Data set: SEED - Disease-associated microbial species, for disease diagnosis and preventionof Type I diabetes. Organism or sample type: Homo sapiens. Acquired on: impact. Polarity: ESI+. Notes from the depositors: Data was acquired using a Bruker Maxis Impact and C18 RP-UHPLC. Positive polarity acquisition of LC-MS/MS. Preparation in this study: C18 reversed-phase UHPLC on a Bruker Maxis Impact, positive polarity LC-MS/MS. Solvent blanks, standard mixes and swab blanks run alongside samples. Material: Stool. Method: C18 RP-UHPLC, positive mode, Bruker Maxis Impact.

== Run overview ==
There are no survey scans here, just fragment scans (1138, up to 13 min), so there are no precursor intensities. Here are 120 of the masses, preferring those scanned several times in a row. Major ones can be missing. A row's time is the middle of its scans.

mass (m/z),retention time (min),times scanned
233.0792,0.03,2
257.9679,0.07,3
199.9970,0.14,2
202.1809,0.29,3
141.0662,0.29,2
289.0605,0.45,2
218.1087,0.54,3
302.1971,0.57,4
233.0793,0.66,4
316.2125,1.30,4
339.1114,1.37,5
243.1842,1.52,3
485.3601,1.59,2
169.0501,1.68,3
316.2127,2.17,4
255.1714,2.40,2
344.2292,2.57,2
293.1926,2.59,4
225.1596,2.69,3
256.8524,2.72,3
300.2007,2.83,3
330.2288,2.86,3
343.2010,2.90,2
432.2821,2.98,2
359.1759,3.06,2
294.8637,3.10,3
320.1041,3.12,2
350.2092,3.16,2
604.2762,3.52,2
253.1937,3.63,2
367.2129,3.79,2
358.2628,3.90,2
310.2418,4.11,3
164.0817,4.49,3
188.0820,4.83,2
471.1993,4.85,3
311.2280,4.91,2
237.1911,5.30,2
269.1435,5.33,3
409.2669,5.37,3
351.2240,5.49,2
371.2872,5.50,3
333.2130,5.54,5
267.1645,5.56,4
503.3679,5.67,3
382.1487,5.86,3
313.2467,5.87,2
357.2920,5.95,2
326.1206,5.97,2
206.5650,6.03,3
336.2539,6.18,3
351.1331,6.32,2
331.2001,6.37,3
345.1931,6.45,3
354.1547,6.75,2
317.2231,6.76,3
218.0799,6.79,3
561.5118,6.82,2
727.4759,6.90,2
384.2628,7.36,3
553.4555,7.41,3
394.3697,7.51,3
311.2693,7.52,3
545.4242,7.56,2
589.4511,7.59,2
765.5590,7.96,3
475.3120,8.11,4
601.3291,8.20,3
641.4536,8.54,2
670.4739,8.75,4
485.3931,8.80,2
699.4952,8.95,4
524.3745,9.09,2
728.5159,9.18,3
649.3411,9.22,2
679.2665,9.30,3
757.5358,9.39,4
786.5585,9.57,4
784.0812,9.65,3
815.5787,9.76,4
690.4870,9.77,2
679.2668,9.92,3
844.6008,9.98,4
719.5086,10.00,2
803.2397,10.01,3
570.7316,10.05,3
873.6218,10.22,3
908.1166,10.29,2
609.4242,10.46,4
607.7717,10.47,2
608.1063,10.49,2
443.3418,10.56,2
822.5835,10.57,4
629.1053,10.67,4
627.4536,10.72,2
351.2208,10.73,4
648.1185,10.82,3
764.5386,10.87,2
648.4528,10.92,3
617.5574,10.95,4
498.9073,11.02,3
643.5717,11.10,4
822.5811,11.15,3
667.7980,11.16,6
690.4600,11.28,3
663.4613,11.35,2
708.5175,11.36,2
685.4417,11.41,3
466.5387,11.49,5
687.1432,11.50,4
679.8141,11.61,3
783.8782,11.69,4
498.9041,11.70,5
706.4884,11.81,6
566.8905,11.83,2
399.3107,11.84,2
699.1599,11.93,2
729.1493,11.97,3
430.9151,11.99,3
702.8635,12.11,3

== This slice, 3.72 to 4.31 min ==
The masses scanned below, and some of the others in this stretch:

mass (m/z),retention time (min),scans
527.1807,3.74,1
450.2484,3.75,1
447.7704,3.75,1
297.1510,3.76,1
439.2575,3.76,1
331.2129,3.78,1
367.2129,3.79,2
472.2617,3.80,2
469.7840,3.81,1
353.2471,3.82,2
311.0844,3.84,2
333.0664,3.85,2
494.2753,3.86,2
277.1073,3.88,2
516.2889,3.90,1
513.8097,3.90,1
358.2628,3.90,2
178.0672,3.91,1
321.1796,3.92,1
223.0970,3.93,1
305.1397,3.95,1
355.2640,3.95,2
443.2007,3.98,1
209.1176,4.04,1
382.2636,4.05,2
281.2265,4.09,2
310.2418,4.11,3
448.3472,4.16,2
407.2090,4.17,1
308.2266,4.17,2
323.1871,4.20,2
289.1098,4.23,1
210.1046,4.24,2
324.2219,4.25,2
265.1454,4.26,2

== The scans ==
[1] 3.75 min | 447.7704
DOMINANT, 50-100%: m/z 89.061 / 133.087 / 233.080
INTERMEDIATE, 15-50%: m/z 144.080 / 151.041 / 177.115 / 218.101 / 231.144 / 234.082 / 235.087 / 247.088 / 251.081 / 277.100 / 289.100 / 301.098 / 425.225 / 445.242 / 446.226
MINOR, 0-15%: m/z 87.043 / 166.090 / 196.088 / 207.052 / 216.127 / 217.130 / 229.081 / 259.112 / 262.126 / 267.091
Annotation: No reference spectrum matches. Formula: undetermined. Fragments with one fitting formula: 89.061 C4H9O2+, 87.043 C4H7O2+.

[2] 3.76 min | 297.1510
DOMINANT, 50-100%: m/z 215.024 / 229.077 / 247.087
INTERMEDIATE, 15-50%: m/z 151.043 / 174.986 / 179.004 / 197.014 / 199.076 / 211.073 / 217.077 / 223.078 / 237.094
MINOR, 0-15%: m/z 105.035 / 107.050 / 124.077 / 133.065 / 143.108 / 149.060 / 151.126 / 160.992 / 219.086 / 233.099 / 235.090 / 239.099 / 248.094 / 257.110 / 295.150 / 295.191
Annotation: Best ion formula, uncertain: C19H21O3+. This scan alone may not settle the call. Some main peaks are unassigned, so the spectrum may be mixed.

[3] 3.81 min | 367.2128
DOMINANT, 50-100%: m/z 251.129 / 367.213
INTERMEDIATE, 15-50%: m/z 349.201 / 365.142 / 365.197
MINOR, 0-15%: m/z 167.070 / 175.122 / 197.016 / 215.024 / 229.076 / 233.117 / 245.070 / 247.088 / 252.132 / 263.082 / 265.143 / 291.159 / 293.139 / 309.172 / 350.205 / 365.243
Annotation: Best ion formula, uncertain: C20H31O6+. Estimated probability 0.64.
Fragment ions: 367.213 precursor; 349.201 C20H29O5+ loss of H2O; 309.172 C17H25O5+ loss of C3H6O; 293.139 C16H21O5+ loss of C4H10O; 291.159 C17H23O4+ loss of C3H8O2; 265.143 C15H21O4+; 251.129 C14H19O4+; 233.117 C14H17O3+; 167.070 C9H11O3+

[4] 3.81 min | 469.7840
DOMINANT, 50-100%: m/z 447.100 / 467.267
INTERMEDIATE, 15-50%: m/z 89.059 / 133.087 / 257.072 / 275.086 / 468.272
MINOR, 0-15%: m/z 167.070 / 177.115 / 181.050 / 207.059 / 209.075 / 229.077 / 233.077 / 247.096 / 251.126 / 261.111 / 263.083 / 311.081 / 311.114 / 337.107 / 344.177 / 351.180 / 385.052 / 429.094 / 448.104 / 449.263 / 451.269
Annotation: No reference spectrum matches. Formula: undetermined. Fragments with one fitting formula: 89.059 C4H9O2+.

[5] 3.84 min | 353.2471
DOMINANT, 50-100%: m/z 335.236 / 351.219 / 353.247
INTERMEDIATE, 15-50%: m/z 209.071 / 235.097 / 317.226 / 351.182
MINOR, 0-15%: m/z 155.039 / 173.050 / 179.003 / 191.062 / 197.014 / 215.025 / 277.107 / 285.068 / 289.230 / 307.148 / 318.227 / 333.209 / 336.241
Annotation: Best ion formula, uncertain: C19H33N2O4+. This scan alone may not settle the call.

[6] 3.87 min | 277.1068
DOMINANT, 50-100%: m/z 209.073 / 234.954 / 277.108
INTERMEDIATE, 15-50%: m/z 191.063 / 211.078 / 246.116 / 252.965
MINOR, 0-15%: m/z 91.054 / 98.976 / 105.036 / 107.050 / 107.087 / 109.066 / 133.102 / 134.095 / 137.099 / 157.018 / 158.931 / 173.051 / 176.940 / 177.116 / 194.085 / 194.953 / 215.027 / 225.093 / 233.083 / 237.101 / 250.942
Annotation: Reads as inorganic or metal-containing ion. This scan alone may not settle the call. Estimated probability 0.75.

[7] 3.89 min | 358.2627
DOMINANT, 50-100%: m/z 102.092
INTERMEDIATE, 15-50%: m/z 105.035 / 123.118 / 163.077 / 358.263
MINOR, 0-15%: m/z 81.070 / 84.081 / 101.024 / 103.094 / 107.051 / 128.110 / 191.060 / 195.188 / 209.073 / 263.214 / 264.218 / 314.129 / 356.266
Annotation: Best ion formula, uncertain: C19H36NO5+. This scan alone may not settle the call. Estimated probability 0.75.
Fragment ions: 358.263 precursor; 264.218 C13H30NO4+ loss of C6H6O; 163.077 C10H11O2+; 123.118 C9H15+; 107.051 C7H7O+; 105.035 C7H5O+; 102.092 C5H12NO+; 101.024 C4H5O3+; 84.081 C5H10N+; 81.070 C6H9+

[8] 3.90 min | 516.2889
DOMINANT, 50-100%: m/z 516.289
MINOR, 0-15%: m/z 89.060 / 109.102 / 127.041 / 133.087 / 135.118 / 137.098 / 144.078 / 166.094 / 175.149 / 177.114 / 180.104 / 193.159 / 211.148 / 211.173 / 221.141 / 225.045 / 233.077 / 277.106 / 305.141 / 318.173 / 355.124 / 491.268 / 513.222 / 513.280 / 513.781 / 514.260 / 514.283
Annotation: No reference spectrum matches. Formula: undetermined. Fragments with one fitting formula: 137.098 C9H13O+, 135.118 C10H15+, 109.102 C8H13+, 89.060 C4H9O2+.

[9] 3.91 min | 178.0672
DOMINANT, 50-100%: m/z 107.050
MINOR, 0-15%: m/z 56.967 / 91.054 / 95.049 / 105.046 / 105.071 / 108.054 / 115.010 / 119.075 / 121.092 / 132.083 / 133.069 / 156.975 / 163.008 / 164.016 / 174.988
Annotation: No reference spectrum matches. Candidate ion formulas, none certain: C10H9FNO+ 0.17.

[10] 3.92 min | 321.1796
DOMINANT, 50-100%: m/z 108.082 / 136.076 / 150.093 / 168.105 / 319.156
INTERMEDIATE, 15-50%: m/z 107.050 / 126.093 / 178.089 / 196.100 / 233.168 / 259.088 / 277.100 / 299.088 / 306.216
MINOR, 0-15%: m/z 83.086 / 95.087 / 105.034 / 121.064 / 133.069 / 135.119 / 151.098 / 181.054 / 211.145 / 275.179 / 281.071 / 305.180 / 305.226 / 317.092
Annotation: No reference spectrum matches. Formula: undetermined. Fragments with one fitting formula: 108.082 C7H10N+, 95.087 C7H11+, 83.086 C6H11+.

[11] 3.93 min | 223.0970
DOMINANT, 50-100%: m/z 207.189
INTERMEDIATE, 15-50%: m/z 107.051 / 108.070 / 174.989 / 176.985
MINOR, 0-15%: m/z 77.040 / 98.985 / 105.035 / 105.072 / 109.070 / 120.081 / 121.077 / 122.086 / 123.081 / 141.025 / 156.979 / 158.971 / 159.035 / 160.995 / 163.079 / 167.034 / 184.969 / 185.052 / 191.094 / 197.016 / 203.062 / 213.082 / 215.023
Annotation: Best ion formula, uncertain: C12H15O4+. Some main peaks are unassigned, so the spectrum may be mixed.

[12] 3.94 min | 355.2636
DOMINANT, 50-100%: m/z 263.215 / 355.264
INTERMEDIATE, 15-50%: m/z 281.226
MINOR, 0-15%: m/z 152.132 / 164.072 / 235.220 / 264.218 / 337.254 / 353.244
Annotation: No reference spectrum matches. Candidate ion formulas, none certain: C19H35N2O4+ 0.09.

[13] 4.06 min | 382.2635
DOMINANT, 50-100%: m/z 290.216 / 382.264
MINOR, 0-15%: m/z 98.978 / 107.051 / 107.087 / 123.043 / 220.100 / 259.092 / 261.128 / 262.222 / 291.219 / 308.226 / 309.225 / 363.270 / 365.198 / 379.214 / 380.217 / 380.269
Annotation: Best ion formula, uncertain: C21H36NO5+. This scan alone may not settle the call.

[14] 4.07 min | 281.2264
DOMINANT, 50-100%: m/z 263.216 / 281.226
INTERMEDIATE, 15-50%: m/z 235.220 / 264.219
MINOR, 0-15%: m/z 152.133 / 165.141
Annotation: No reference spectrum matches. Formula: undetermined. Precursor loses H2O to 263.216, CH2O2 to 235.220.

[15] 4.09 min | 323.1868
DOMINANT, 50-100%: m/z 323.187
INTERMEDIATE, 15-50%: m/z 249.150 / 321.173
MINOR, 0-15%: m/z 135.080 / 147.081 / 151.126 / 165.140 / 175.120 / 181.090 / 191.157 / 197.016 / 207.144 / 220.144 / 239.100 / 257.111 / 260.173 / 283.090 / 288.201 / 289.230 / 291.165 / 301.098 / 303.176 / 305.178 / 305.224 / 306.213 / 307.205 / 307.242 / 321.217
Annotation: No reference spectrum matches. Formula: undetermined. Precursor loses H2O to 305.178. Fragments with one fitting formula: 165.140 C10H17N2+.

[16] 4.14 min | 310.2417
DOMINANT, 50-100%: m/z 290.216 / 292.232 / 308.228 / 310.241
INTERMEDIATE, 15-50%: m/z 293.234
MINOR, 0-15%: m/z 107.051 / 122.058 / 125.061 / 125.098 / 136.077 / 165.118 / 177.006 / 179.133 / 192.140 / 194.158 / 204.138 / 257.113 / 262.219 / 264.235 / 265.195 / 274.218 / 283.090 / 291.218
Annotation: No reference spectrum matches. Formula: undetermined. Precursor loses H2O to 292.232, CH2O2 to 264.235.

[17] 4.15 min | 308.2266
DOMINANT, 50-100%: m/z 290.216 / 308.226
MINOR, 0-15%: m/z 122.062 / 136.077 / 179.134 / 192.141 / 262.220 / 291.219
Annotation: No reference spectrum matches. Candidate ion formulas, none certain: C15H34NO3S+ 0.10. Precursor loses H2O to 290.216, CH2O2 to 262.220.

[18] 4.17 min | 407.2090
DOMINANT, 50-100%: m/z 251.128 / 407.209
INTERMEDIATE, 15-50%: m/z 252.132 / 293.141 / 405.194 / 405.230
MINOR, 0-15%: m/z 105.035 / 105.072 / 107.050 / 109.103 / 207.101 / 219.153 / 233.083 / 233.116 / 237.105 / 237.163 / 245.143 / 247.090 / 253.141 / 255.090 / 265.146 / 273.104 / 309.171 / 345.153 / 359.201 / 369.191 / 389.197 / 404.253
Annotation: Best ion formula, uncertain: C20H32NaO7+. This scan alone may not settle the call. Estimated probability 0.65.
Fragment ions: 407.209 precursor; 389.197 C20H30NaO6+ loss of H2O; 293.141 C16H21O5+; 265.146 C15H21O4+; 109.103 C8H13+; 107.050 C7H7O+; 105.035 C7H5O+

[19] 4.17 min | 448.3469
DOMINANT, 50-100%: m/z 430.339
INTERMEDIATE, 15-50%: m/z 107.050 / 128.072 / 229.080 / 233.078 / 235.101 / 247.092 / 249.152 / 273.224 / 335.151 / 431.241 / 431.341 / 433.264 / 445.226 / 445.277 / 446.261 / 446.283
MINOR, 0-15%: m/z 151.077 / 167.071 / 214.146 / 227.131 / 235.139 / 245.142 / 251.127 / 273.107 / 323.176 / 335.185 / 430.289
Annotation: Composition C27H46NO4+; not identified further. This scan alone may not settle the call.

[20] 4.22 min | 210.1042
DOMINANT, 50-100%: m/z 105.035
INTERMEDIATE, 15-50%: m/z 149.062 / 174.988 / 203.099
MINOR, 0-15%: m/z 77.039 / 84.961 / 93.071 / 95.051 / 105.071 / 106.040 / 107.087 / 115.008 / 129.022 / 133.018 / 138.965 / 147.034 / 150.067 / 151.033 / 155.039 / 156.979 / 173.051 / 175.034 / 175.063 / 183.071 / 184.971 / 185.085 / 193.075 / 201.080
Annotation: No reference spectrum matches. Formula: undetermined. Fragments with one fitting formula: 93.071 C7H9+.

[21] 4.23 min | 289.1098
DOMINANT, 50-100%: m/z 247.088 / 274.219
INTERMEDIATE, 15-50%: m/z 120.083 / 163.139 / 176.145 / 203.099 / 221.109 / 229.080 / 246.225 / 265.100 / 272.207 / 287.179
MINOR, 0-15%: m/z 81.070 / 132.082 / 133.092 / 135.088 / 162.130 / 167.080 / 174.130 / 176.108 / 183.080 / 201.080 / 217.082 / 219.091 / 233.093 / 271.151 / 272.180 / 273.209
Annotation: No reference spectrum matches. Formula: undetermined.

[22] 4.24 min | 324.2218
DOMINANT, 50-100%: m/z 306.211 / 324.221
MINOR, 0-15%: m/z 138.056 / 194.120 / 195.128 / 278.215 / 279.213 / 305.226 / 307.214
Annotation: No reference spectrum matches. Candidate ion formulas, none certain: C15H34NO4S+ 0.13. Precursor loses H2O to 306.211, CH2O2 to 278.215.

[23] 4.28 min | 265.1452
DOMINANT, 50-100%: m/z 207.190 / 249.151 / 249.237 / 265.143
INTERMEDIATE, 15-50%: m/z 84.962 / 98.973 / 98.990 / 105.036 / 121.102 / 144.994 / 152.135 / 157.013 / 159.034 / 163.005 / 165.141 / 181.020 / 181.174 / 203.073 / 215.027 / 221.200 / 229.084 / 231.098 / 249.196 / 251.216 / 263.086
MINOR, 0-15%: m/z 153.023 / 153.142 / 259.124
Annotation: Best ion formula, uncertain: C15H21O4+. This scan alone may not settle the call. Some main peaks are unassigned, so the spectrum may be mixed.

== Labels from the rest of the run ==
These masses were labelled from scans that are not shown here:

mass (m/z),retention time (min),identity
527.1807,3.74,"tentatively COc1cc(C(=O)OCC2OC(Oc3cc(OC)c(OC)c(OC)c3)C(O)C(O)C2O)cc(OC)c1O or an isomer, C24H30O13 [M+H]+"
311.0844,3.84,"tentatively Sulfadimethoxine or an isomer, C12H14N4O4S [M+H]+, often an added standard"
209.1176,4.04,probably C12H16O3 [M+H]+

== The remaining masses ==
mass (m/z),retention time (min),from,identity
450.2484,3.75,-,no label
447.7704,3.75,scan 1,no label
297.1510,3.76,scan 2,tentatively C19H21O3+ (the spectrum may be mixed)
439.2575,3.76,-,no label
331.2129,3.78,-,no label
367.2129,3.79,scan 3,tentatively C20H31O6+
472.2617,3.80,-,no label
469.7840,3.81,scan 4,no label
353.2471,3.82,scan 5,tentatively C19H33N2O4+
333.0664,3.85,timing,"probably [M+Na]+ of the molecule that gives 311.0844 (tentatively Sulfadimethoxine or an isomer), often an added standard"
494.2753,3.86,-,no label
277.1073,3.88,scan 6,probably an inorganic or metal-containing ion
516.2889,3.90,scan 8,no label
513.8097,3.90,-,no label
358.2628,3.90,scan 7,tentatively C19H36NO5+
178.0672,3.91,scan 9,no label
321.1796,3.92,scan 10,no label
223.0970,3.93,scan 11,tentatively C12H15O4+ (the spectrum may be mixed)
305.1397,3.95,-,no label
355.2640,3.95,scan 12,no label
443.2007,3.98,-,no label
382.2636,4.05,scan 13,tentatively C21H36NO5+
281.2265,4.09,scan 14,no label
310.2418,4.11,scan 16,no label
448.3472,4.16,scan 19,probably C27H46NO4+
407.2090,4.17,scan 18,tentatively C20H32NaO7+
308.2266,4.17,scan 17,no label
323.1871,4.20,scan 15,no label
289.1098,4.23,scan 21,no label
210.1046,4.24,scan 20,no label
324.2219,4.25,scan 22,no label
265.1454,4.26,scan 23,tentatively C15H21O4+ (the spectrum may be mixed)

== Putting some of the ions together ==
- At 3.84 min, 2 masses probably come from one molecule, tentatively Sulfadimethoxine or an isomer (C12H14N4O4S), often an added standard: 311.0844 [M+H]+ and 333.0664 [M+Na]+.